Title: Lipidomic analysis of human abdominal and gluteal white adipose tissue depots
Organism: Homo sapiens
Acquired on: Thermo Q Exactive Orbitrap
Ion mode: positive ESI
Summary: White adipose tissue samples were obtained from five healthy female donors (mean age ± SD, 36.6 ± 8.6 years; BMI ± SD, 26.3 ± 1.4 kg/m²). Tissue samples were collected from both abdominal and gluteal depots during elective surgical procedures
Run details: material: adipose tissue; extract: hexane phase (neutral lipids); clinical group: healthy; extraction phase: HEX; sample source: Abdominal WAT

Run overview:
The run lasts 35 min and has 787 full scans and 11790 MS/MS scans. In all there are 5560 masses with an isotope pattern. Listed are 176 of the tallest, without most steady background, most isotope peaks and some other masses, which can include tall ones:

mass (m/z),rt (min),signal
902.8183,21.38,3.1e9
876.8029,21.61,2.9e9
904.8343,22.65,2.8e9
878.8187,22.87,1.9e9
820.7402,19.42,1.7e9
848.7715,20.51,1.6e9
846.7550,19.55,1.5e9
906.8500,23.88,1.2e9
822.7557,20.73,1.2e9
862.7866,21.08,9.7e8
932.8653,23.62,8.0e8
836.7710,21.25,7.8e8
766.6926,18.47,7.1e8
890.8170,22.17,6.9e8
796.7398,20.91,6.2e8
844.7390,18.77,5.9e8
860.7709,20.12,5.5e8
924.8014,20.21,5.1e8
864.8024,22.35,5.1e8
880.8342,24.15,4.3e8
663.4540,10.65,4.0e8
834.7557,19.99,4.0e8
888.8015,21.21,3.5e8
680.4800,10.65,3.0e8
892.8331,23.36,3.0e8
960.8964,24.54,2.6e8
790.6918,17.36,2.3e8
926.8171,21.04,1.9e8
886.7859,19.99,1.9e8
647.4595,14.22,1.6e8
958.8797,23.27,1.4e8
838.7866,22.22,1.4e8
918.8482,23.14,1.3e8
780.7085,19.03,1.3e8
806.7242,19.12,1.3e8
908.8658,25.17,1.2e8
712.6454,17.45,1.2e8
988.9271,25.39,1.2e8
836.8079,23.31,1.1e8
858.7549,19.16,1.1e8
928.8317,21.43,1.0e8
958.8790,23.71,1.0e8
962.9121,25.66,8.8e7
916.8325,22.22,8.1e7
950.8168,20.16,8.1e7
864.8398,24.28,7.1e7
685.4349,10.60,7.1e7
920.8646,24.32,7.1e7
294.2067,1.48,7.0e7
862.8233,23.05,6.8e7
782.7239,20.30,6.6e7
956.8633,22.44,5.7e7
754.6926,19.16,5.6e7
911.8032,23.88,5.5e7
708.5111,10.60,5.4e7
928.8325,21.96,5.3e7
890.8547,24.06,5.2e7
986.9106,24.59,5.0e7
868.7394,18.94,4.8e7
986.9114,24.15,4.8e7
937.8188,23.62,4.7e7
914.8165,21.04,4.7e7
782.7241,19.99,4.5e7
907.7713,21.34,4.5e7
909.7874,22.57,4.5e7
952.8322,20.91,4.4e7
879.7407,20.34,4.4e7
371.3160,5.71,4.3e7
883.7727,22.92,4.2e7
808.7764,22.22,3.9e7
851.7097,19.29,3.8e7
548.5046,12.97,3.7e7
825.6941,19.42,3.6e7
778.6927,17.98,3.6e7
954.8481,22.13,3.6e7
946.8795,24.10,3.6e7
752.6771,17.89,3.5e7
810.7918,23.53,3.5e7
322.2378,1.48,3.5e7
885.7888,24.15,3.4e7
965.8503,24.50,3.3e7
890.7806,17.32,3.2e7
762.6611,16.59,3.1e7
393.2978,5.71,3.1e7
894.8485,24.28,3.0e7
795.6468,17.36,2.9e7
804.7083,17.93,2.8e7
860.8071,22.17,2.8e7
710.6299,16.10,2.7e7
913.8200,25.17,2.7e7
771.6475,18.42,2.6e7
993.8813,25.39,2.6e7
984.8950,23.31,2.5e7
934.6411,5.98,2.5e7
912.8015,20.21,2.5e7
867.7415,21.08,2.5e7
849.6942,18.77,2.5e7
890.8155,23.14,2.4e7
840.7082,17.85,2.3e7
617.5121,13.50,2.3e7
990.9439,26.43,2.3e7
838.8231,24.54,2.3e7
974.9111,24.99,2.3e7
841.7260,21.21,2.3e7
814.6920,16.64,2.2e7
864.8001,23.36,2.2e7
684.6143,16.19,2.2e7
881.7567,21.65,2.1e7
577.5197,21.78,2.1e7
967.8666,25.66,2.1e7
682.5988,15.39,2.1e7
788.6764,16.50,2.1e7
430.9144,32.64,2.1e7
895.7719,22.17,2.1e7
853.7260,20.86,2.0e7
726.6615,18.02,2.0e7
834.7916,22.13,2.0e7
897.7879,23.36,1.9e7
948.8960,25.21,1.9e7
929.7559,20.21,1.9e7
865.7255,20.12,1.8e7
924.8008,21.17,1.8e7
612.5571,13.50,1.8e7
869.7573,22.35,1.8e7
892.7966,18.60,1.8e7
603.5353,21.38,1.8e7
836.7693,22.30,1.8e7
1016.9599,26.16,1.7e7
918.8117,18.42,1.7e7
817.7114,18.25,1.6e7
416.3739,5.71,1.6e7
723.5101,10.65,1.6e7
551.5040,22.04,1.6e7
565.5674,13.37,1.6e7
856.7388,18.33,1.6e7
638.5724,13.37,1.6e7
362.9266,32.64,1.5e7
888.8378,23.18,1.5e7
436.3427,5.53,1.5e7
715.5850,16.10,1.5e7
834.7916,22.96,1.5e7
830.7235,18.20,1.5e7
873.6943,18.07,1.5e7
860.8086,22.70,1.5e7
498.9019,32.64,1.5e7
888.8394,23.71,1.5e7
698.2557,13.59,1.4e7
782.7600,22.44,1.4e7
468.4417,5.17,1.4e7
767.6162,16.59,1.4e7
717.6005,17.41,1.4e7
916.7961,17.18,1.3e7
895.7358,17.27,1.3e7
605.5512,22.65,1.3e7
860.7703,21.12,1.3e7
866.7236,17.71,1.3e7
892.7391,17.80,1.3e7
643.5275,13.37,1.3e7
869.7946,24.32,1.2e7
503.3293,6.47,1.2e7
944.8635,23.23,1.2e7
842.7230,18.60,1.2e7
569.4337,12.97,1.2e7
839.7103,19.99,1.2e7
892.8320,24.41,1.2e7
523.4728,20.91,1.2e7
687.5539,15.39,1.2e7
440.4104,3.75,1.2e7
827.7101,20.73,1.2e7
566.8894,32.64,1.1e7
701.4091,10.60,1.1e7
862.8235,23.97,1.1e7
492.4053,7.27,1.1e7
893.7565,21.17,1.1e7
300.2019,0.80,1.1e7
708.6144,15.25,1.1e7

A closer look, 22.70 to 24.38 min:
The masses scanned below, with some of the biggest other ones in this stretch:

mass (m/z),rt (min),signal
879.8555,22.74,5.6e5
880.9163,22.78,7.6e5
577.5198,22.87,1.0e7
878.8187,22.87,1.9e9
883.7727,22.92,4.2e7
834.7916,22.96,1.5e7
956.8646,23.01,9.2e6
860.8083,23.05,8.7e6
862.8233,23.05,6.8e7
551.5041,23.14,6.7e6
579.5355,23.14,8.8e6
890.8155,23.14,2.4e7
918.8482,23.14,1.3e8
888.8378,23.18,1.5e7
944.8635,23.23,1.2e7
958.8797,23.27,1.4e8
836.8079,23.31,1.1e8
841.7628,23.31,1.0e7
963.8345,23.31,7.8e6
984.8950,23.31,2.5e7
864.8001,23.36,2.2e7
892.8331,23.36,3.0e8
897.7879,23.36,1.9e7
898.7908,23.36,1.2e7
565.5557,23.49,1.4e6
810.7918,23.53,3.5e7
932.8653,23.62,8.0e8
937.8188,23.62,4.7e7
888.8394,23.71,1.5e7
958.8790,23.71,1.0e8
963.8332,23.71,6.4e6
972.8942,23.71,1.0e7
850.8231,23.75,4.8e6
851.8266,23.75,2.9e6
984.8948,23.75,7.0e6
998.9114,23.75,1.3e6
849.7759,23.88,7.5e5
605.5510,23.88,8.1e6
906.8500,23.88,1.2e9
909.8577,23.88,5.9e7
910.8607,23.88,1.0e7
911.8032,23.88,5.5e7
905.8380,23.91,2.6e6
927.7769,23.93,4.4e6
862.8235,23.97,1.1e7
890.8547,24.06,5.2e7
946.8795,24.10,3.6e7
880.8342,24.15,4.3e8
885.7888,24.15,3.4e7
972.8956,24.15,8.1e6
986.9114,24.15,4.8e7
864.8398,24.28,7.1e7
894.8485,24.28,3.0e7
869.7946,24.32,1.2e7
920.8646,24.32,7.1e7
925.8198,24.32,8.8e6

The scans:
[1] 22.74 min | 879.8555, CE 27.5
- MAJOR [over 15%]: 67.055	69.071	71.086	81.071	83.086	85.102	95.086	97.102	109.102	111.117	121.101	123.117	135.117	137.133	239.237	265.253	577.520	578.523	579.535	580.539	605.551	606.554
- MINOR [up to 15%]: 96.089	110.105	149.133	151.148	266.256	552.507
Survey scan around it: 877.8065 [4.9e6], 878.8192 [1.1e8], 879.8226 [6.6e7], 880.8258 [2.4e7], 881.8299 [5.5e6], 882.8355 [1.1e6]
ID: Small ions: 151.148 C11H19+, 149.133 C11H17+, 137.133 C10H17+, 123.117 C9H15+, 111.117 C8H15+, 109.102 C8H13+, 97.102 C7H13+, 95.086 C7H11+, 85.102 C6H13+, 83.086 C6H11+, 81.071 C6H9+, 71.086 C5H11+, 69.071 C5H9+, 67.055 C5H7+. The spectrum may be mixed.

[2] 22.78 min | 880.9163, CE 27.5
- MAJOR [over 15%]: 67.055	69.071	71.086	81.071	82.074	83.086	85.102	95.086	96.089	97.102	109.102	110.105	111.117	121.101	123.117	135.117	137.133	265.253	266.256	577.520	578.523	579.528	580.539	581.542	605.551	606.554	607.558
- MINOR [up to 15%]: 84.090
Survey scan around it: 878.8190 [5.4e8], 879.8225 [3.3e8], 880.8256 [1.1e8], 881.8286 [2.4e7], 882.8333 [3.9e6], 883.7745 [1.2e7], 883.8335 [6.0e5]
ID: Small ions: 137.133 C10H17+, 123.117 C9H15+, 111.117 C8H15+, 109.102 C8H13+, 97.102 C7H13+, 95.086 C7H11+, 85.102 C6H13+, 83.086 C6H11+, 81.071 C6H9+, 71.086 C5H11+, 69.071 C5H9+, 67.055 C5H7+. The spectrum may be mixed.

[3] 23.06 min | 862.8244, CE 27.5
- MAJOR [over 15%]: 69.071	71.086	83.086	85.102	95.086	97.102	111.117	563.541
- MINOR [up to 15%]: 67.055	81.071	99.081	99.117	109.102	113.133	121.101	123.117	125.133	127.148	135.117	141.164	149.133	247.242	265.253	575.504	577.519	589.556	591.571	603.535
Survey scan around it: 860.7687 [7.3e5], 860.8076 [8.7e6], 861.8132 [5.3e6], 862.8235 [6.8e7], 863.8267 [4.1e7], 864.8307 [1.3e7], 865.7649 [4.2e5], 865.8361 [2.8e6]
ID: Ion formula probably C55H108NO5+.
Peak assignments:
m/z 591.571 C39H75O3+
m/z 589.556 C39H73O3+
m/z 563.541 C37H71O3+
m/z 265.253 C18H33O+
m/z 125.133 C9H17+
m/z 123.117 C9H15+
m/z 113.133 C8H17+
m/z 111.117 C8H15+
m/z 109.102 C8H13+
m/z 99.117 C7H15+
m/z 99.081 C6H11O+
m/z 97.102 C7H13+
m/z 95.086 C7H11+
m/z 85.102 C6H13+
m/z 83.086 C6H11+
m/z 81.071 C6H9+
m/z 71.086 C5H11+
m/z 69.071 C5H9+
m/z 67.055 C5H7+

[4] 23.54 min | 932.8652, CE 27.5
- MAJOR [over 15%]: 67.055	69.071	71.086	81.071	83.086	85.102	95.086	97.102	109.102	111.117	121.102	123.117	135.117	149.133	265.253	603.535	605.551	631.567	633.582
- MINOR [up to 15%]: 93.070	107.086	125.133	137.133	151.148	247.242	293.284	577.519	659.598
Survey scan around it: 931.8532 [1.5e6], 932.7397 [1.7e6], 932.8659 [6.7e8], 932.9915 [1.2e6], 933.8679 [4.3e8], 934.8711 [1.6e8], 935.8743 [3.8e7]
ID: triacylglycerol; TG 56:2; C59H110O6; [M+NH4]+.
Peak assignments:
m/z 633.582 C41H77O4+
m/z 631.567 C41H75O4+
m/z 605.551 C39H73O4+
m/z 603.535 C39H71O4+
m/z 577.519 C37H69O4+
m/z 293.284 C20H37O+
m/z 265.253 C18H33O+
m/z 247.242 C18H31+
m/z 151.148 C11H19+
m/z 149.133 C11H17+
m/z 137.133 C10H17+
m/z 125.133 C9H17+
m/z 123.117 C9H15+
m/z 111.117 C8H15+
m/z 109.102 C8H13+
m/z 107.086 C8H11+
m/z 97.102 C7H13+
m/z 95.086 C7H11+
m/z 93.070 C7H9+
m/z 85.102 C6H13+
m/z 83.086 C6H11+
m/z 81.071 C6H9+
m/z 71.086 C5H11+
m/z 69.071 C5H9+
m/z 67.055 C5H7+

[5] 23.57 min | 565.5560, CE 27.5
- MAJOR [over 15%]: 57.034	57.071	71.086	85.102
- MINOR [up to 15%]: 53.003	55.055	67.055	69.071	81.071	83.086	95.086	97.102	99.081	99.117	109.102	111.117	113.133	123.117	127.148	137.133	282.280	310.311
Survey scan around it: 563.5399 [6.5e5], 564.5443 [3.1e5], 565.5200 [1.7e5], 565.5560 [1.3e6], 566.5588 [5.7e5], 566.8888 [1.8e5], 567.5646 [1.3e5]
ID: Small ions: 109.102 C8H13+, 99.117 C7H15+, 99.081 C6H11O+, 97.102 C7H13+, 95.086 C7H11+, 85.102 C6H13+, 83.086 C6H11+, 81.071 C6H9+, 71.086 C5H11+, 69.071 C5H9+.

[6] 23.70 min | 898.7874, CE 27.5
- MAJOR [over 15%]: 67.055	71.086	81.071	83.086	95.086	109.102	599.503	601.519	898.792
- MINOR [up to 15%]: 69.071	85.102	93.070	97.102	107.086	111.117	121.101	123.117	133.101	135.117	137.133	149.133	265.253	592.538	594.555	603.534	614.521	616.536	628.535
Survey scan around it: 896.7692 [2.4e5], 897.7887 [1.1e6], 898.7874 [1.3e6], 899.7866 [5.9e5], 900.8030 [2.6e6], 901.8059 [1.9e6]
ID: Ion formula probably C55H105NNaO6+. This ion alone may not settle the call. Estimated probability 0.81.
Peak assignments:
m/z 898.792 C55H105NNaO6+ precursor
m/z 603.534 C37H72NaO4+
m/z 601.519 C37H70NaO4+
m/z 599.503 C37H68NaO4+
m/z 265.253 C18H33O+
m/z 149.133 C11H17+
m/z 137.133 C10H17+
m/z 133.101 C10H13+
m/z 123.117 C9H15+
m/z 111.117 C8H15+
m/z 109.102 C8H13+
m/z 107.086 C8H11+
m/z 97.102 C7H13+
m/z 95.086 C7H11+
m/z 93.070 C7H9+
m/z 85.102 C6H13+
m/z 83.086 C6H11+
m/z 81.071 C6H9+
m/z 71.086 C5H11+
m/z 69.071 C5H9+
m/z 67.055 C5H7+

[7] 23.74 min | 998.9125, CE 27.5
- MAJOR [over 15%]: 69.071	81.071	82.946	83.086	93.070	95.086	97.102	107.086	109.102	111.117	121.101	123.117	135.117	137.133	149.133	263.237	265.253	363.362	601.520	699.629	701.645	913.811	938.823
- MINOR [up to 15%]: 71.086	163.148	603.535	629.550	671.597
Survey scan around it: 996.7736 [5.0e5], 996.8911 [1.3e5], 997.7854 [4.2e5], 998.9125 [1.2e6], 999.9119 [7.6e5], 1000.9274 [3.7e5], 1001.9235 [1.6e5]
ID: The ion is C64H120NO6+. Estimated probability 0.99.
Peak assignments:
m/z 913.811 C58H107NO6+•
m/z 701.645 C46H85O4+
m/z 601.520 C39H69O4+
m/z 265.253 C18H33O+
m/z 263.237 C18H31O+
m/z 163.148 C12H19+
m/z 149.133 C11H17+
m/z 137.133 C10H17+
m/z 123.117 C9H15+
m/z 111.117 C8H15+
m/z 109.102 C8H13+
m/z 107.086 C8H11+
m/z 97.102 C7H13+
m/z 95.086 C7H11+
m/z 93.070 C7H9+
m/z 83.086 C6H11+
m/z 81.071 C6H9+
m/z 71.086 C5H11+
m/z 69.071 C5H9+

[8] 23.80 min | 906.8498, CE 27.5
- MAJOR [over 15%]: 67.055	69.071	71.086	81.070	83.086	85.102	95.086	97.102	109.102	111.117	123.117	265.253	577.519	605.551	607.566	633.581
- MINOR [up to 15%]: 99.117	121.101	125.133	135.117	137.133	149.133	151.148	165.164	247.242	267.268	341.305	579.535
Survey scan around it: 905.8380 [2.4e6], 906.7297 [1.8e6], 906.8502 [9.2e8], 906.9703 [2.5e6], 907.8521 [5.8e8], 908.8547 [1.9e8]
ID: triacylglycerol; TG 54:1; C57H108O6; [M+NH4]+.
Peak assignments:
m/z 605.551 C39H73O4+
m/z 247.242 C18H31+
m/z 165.164 C12H21+
m/z 151.148 C11H19+
m/z 149.133 C11H17+
m/z 137.133 C10H17+
m/z 125.133 C9H17+
m/z 123.117 C9H15+
m/z 111.117 C8H15+
m/z 109.102 C8H13+
m/z 99.117 C7H15+
m/z 97.102 C7H13+
m/z 95.086 C7H11+
m/z 85.102 C6H13+
m/z 83.086 C6H11+
m/z 81.070 C6H9+
m/z 71.086 C5H11+
m/z 69.071 C5H9+
m/z 67.055 C5H7+

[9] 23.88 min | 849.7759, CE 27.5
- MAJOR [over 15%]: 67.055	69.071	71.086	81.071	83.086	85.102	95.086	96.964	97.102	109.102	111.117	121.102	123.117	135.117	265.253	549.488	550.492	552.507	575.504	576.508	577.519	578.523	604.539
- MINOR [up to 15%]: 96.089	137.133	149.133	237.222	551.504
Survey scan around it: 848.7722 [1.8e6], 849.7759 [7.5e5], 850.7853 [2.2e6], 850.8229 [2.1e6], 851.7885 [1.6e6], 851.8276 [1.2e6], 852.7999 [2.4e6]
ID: The ion is C53H102NO6+. The selected precursor is its M+1 isotope peak. Estimated probability 0.98.

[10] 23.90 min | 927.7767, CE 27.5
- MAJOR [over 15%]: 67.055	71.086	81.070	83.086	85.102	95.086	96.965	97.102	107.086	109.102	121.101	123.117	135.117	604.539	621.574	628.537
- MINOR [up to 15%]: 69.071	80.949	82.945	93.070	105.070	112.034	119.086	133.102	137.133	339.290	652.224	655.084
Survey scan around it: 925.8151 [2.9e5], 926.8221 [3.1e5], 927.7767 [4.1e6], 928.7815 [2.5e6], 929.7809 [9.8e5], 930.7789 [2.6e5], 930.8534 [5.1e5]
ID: Appears at about the same time as scan 8, and the two masses fit one molecule, C57H108O6, as [M+NH4]+ there and [M+K]+ here. The ion is then C57H108KO6+.
Peak assignments:
m/z 604.539 C41H73K+•
m/z 339.290 C21H39O3+
m/z 137.133 C10H17+
m/z 133.102 C10H13+
m/z 123.117 C9H15+
m/z 119.086 C9H11+
m/z 109.102 C8H13+
m/z 107.086 C8H11+
m/z 105.070 C8H9+
m/z 97.102 C7H13+
m/z 95.086 C7H11+
m/z 93.070 C7H9+
m/z 85.102 C6H13+
m/z 83.086 C6H11+
m/z 81.070 C6H9+
m/z 71.086 C5H11+
m/z 69.071 C5H9+
m/z 67.055 C5H7+

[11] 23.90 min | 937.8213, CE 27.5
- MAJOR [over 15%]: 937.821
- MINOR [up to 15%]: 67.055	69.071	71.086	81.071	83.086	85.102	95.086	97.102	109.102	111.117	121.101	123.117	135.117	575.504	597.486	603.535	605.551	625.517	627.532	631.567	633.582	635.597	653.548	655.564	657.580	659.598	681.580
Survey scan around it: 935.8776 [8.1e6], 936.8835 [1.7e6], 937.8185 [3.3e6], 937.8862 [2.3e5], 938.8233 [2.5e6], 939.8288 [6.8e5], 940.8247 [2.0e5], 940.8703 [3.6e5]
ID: This mass peaks at the same time as that of scan 4, and together they fit one molecule, C59H110O6, as [M+NH4]+ there and [M+Na]+ here. That would make the ion C59H110NaO6+.
Peak assignments:
m/z 937.821 C59H110NaO6+ precursor
m/z 681.580 C43H78NaO4+
m/z 657.580 C41H78NaO4+
m/z 655.564 C41H76NaO4+
m/z 653.548 C41H74NaO4+
m/z 635.597 C39H80NaO4+
m/z 597.486 C37H66NaO4+
m/z 575.504 C35H68NaO4+
m/z 123.117 C9H15+
m/z 111.117 C8H15+
m/z 109.102 C8H13+
m/z 97.102 C7H13+
m/z 95.086 C7H11+
m/z 85.102 C6H13+
m/z 83.086 C6H11+
m/z 81.071 C6H9+
m/z 71.086 C5H11+
m/z 69.071 C5H9+
m/z 67.055 C5H7+

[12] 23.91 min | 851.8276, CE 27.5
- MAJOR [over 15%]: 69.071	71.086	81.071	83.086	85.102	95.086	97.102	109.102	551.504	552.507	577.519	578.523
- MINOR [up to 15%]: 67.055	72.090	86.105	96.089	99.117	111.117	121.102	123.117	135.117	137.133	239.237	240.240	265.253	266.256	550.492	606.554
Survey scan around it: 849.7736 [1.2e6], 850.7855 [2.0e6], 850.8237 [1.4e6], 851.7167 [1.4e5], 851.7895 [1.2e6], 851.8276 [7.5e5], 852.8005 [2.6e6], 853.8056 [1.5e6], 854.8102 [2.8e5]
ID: Ion formula probably C54H108NO5+. The selected precursor is its M+1 isotope peak. Estimated probability 0.78. The spectrum may be mixed.

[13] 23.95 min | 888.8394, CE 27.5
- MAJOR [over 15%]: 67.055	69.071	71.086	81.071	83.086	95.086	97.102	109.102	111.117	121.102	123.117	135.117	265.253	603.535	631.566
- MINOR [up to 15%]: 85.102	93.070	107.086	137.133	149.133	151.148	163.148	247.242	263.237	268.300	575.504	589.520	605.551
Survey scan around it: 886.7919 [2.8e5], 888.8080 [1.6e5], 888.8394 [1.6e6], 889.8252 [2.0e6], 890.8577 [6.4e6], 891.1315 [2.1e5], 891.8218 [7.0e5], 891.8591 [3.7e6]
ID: Ion formula probably C57H110NO5+.
Peak assignments:
m/z 631.566 C41H75O4+
m/z 605.551 C39H73O4+
m/z 603.535 C39H71O4+
m/z 589.520 C38H69O4+
m/z 575.504 C37H67O4+
m/z 268.300 C18H38N+
m/z 265.253 C18H33O+
m/z 263.237 C18H31O+
m/z 247.242 C18H31+
m/z 163.148 C12H19+
m/z 151.148 C11H19+
m/z 149.133 C11H17+
m/z 137.133 C10H17+
m/z 123.117 C9H15+
m/z 111.117 C8H15+
m/z 109.102 C8H13+
m/z 107.086 C8H11+
m/z 97.102 C7H13+
m/z 95.086 C7H11+
m/z 93.070 C7H9+
m/z 85.102 C6H13+
m/z 83.086 C6H11+
m/z 81.071 C6H9+
m/z 71.086 C5H11+
m/z 69.071 C5H9+
m/z 67.055 C5H7+

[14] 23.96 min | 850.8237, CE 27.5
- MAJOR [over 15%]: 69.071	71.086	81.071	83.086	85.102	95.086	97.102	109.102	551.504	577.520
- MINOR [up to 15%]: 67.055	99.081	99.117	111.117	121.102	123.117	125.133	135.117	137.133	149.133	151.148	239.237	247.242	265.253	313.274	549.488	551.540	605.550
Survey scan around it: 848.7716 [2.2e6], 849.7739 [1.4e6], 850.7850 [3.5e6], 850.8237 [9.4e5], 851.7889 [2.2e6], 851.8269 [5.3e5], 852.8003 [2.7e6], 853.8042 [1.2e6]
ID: Ion formula probably C54H108NO5+. Estimated probability 0.80. The spectrum may be mixed.
Peak assignments:
m/z 551.504 C35H67O4+
m/z 313.274 C19H37O3+
m/z 265.253 C18H33O+
m/z 247.242 C18H31+
m/z 239.237 C16H31O+
m/z 151.148 C11H19+
m/z 149.133 C11H17+
m/z 137.133 C10H17+
m/z 125.133 C9H17+
m/z 123.117 C9H15+
m/z 111.117 C8H15+
m/z 109.102 C8H13+
m/z 99.117 C7H15+
m/z 97.102 C7H13+
m/z 95.086 C7H11+
m/z 85.102 C6H13+
m/z 83.086 C6H11+
m/z 81.071 C6H9+
m/z 71.086 C5H11+
m/z 69.071 C5H9+
m/z 67.055 C5H7+

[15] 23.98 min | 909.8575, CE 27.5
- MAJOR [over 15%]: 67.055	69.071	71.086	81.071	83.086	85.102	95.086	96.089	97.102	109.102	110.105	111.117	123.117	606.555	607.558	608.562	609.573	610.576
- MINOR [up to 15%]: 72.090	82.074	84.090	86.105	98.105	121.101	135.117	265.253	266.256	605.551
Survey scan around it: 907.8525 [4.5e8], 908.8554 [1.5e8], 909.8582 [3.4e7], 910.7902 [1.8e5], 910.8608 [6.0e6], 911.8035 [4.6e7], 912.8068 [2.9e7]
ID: Ion formula probably C56H113N2O6+. This ion alone may not settle the call. Estimated probability 0.64.
Peak assignments:
m/z 608.562 C38H74NO4+
m/z 605.551 C34H73N2O6+
m/z 265.253 C18H33O+
m/z 123.117 C9H15+
m/z 111.117 C8H15+
m/z 109.102 C8H13+
m/z 97.102 C7H13+
m/z 95.086 C7H11+
m/z 85.102 C6H13+
m/z 83.086 C6H11+
m/z 81.071 C6H9+
m/z 71.086 C5H11+
m/z 69.071 C5H9+
m/z 67.055 C5H7+

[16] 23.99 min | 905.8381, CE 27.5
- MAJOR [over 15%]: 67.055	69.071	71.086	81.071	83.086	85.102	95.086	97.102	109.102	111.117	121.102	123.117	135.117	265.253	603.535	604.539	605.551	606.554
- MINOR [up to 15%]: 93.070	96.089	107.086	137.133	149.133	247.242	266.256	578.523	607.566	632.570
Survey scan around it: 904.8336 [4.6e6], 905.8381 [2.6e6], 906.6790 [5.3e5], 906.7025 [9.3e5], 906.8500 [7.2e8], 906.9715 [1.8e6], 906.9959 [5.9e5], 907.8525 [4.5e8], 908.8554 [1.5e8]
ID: The ion is C57H110NO6+. The selected precursor is its M+1 isotope peak. Estimated probability 0.98.

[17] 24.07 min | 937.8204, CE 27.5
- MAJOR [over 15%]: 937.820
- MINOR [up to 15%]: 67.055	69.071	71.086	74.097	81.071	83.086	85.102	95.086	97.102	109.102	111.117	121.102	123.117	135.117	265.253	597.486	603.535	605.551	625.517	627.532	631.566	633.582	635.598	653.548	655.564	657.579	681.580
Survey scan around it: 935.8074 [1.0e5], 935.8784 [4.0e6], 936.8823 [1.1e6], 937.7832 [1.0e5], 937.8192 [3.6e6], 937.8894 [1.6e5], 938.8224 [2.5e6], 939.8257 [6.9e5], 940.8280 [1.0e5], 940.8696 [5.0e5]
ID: This mass peaks at the same time as that of scan 4, and together they fit one molecule, C59H110O6, as [M+NH4]+ there and [M+Na]+ here. So this ion is probably C59H110NaO6+.
Peak assignments:
m/z 937.820 C59H110NaO6+ precursor
m/z 681.580 C43H78NaO4+
m/z 655.564 C41H76NaO4+
m/z 653.548 C41H74NaO4+
m/z 633.582 C39H78NaO4+
m/z 597.486 C37H66NaO4+
m/z 265.253 C18H33O+
m/z 123.117 C9H15+
m/z 111.117 C8H15+
m/z 109.102 C8H13+
m/z 97.102 C7H13+
m/z 95.086 C7H11+
m/z 85.102 C6H13+
m/z 83.086 C6H11+
m/z 81.071 C6H9+
m/z 71.086 C5H11+
m/z 69.071 C5H9+
m/z 67.055 C5H7+

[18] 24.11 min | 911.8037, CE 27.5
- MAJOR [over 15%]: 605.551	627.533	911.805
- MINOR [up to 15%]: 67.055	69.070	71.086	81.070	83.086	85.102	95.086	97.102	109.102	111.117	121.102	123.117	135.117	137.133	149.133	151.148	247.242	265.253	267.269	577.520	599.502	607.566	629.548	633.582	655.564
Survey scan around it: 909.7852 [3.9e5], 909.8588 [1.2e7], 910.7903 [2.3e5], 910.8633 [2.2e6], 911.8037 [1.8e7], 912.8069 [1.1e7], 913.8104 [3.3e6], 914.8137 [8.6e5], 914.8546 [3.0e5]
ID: This mass peaks at the same time as that of scan 8, and together they fit one molecule, C57H108O6, as [M+NH4]+ there and [M+Na]+ here. The ion is then C57H108NaO6+.
Peak assignments:
m/z 911.805 C57H108NaO6+ precursor
m/z 655.564 C41H76NaO4+
m/z 633.582 C39H78NaO4+
m/z 629.548 C39H74NaO4+
m/z 627.533 C39H72NaO4+
m/z 599.502 C37H68NaO4+
m/z 267.269 C18H35O+
m/z 265.253 C18H33O+
m/z 137.133 C10H17+
m/z 123.117 C9H15+
m/z 111.117 C8H15+
m/z 109.102 C8H13+
m/z 97.102 C7H13+
m/z 95.086 C7H11+
m/z 85.102 C6H13+
m/z 83.086 C6H11+
m/z 81.070 C6H9+
m/z 71.086 C5H11+
m/z 69.070 C5H9+
m/z 67.055 C5H7+

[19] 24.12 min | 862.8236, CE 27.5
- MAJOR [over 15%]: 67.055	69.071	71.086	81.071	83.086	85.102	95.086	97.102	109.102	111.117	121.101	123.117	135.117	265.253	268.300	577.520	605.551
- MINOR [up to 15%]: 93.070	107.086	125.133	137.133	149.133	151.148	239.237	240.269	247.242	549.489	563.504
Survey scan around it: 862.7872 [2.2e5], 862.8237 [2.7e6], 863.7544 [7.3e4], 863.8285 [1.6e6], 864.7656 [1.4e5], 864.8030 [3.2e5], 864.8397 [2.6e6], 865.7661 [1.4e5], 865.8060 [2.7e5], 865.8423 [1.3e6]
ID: Ion formula probably C55H108NO5+.
Peak assignments:
m/z 605.551 C39H73O4+
m/z 577.520 C37H69O4+
m/z 563.504 C36H67O4+
m/z 549.489 C35H65O4+
m/z 268.300 C18H38N+
m/z 265.253 C18H33O+
m/z 247.242 C18H31+
m/z 240.269 C16H34N+
m/z 239.237 C16H31O+
m/z 151.148 C11H19+
m/z 149.133 C11H17+
m/z 137.133 C10H17+
m/z 125.133 C9H17+
m/z 123.117 C9H15+
m/z 111.117 C8H15+
m/z 109.102 C8H13+
m/z 107.086 C8H11+
m/z 97.102 C7H13+
m/z 95.086 C7H11+
m/z 93.070 C7H9+
m/z 85.102 C6H13+
m/z 83.086 C6H11+
m/z 81.071 C6H9+
m/z 71.086 C5H11+
m/z 69.071 C5H9+
m/z 67.055 C5H7+

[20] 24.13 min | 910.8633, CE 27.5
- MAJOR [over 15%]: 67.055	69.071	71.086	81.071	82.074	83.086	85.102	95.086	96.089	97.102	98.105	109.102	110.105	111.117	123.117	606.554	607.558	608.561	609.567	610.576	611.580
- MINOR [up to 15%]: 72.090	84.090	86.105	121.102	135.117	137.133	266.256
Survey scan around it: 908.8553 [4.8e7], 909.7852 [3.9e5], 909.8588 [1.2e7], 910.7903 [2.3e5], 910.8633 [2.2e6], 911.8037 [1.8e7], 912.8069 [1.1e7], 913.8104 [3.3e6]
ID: Small ions: 137.133 C10H17+, 123.117 C9H15+, 111.117 C8H15+, 109.102 C8H13+, 97.102 C7H13+, 95.086 C7H11+, 85.102 C6H13+, 83.086 C6H11+, 81.071 C6H9+, 71.086 C5H11+, 69.071 C5H9+, 67.055 C5H7+.

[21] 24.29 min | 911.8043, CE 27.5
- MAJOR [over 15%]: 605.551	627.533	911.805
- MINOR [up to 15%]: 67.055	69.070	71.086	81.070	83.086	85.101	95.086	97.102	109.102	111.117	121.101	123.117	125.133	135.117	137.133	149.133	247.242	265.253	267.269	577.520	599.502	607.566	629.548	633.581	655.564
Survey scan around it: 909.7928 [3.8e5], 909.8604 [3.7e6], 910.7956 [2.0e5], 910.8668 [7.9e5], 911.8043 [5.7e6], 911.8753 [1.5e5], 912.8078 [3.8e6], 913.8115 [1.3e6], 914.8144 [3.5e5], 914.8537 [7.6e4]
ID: This mass peaks at the same time as that of scan 8, and the two masses fit one molecule, C57H108O6, as [M+NH4]+ there and [M+Na]+ here. The ion is then C57H108NaO6+.
Peak assignments:
m/z 911.805 C57H108NaO6+ precursor
m/z 633.581 C39H78NaO4+
m/z 629.548 C39H74NaO4+
m/z 627.533 C39H72NaO4+
m/z 599.502 C37H68NaO4+
m/z 267.269 C18H35O+
m/z 265.253 C18H33O+
m/z 137.133 C10H17+
m/z 123.117 C9H15+
m/z 111.117 C8H15+
m/z 109.102 C8H13+
m/z 97.102 C7H13+
m/z 95.086 C7H11+
m/z 85.101 C6H13+
m/z 83.086 C6H11+
m/z 81.070 C6H9+
m/z 71.086 C5H11+
m/z 69.070 C5H9+
m/z 67.055 C5H7+

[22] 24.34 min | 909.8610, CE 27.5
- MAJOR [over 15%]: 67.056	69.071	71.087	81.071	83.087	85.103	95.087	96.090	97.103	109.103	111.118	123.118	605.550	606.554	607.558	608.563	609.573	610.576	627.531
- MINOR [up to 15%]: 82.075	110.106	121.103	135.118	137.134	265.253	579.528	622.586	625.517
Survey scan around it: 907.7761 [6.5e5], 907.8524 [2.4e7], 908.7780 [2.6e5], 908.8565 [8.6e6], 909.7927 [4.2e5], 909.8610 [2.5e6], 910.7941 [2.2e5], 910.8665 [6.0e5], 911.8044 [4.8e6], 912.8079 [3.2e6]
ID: Ion formula probably C56H113N2O6+. This ion alone may not settle the call.

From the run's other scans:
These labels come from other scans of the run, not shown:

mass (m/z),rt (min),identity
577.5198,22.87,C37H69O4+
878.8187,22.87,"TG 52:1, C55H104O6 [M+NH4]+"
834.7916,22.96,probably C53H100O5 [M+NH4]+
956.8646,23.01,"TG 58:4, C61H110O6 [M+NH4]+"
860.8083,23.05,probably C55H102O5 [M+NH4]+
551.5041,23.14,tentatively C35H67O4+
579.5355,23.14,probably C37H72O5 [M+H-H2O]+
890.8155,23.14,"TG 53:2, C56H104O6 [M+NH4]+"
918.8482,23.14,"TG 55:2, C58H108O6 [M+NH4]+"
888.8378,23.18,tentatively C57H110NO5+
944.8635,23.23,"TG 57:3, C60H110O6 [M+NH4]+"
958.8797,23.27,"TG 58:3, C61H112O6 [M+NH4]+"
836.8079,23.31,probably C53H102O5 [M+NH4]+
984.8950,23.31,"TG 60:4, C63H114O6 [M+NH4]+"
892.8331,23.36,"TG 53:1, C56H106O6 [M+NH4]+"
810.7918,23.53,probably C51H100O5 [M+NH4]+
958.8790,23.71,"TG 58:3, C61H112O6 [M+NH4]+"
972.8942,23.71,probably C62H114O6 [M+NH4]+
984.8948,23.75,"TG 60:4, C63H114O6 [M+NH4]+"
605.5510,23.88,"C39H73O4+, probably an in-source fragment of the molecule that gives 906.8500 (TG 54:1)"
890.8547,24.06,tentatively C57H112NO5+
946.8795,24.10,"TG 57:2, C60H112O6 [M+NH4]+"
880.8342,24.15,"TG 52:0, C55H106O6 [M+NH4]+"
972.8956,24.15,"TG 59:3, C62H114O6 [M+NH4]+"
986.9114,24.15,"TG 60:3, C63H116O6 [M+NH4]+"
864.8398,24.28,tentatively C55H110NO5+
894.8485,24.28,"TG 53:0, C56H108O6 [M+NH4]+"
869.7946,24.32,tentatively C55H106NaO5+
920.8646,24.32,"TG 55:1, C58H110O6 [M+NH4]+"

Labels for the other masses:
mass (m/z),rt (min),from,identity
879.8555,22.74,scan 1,not assigned
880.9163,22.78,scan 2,not assigned
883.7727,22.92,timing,probably [M+Na]+ of the molecule that gives 878.8187 (TG 52:1)
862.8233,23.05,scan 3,tentatively C55H108NO5+
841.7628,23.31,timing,probably [M+Na]+ of the molecule that gives 836.8079 (C53H102O5)
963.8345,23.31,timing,probably [M+Na]+ of the molecule that gives 958.8797 (TG 58:3)
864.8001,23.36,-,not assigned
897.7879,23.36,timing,probably [M+Na]+ of the molecule that gives 892.8331 (TG 53:1)
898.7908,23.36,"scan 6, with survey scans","probably an isotope peak of 897.7879, and not the ion that its scan alone suggests"
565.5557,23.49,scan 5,not assigned
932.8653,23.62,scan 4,"TG 56:2, C59H110O6 [M+NH4]+"
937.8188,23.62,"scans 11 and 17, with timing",probably [M+Na]+ of the molecule that gives 932.8653 (TG 56:2)
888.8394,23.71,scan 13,tentatively C57H110NO5+
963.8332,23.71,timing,probably [M+Na]+ of the molecule that gives 958.8790 (TG 58:3)
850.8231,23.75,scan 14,tentatively C54H108NO5+ (the spectrum may be mixed)
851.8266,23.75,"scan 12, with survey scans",probably an isotope peak of 850.8231
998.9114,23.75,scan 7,C64H120NO6+
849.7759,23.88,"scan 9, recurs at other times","perhaps an isotope peak of C53H102NO6+ (perhaps background, or a peak's tail)"
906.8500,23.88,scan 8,"TG 54:1, C57H108O6 [M+NH4]+"
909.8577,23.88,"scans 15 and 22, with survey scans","probably an isotope peak of 906.8500, and not the ion that its scan alone suggests"
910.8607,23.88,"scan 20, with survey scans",probably an isotope peak of 906.8500
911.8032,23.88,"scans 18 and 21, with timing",probably [M+Na]+ of the molecule that gives 906.8500 (TG 54:1)
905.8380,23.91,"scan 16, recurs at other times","perhaps an isotope peak of C57H110NO6+ (perhaps background, or a peak's tail)"
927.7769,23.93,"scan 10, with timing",probably [M+K]+ of the molecule that gives 906.8500 (TG 54:1)
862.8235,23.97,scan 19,tentatively C55H108NO5+
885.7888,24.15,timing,probably [M+Na]+ of the molecule that gives 880.8342 (TG 52:0)
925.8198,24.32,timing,probably [M+Na]+ of the molecule that gives 920.8646 (TG 55:1)

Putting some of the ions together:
- At 22.87 min, 2 masses probably come from one molecule, TG 52:1 (C55H104O6): 878.8187 [M+NH4]+ and 883.7727 [M+Na]+.
- At 23.27 min, 2 masses probably come from one molecule, TG 58:3 (C61H112O6): 958.8797 [M+NH4]+ and 963.8345 [M+Na]+.
- At 23.31 min, 2 masses probably come from one molecule, C53H102O5: 836.8079 [M+NH4]+ and 841.7628 [M+Na]+.
- At 23.36 min, 2 masses probably come from one molecule, TG 53:1 (C56H106O6): 892.8331 [M+NH4]+ and 897.7879 [M+Na]+.
- At 23.62 min, 2 masses probably come from one molecule, TG 56:2 (C59H110O6): 932.8653 [M+NH4]+ and 937.8188 [M+Na]+.
- At 23.71 min, 2 masses probably come from one molecule, TG 58:3 (C61H112O6): 958.8790 [M+NH4]+ and 963.8332 [M+Na]+.
- At 23.88 min, 4 masses probably come from one molecule, TG 54:1 (C57H108O6): 906.8500 [M+NH4]+, 911.8032 [M+Na]+, 927.7769 [M+K]+ and 605.5510 fragment.
- At 24.15 min, 2 masses probably come from one molecule, TG 52:0 (C55H106O6): 880.8342 [M+NH4]+ and 885.7888 [M+Na]+.
- At 24.32 min, 2 masses probably come from one molecule, TG 55:1 (C58H110O6): 920.8646 [M+NH4]+ and 925.8198 [M+Na]+.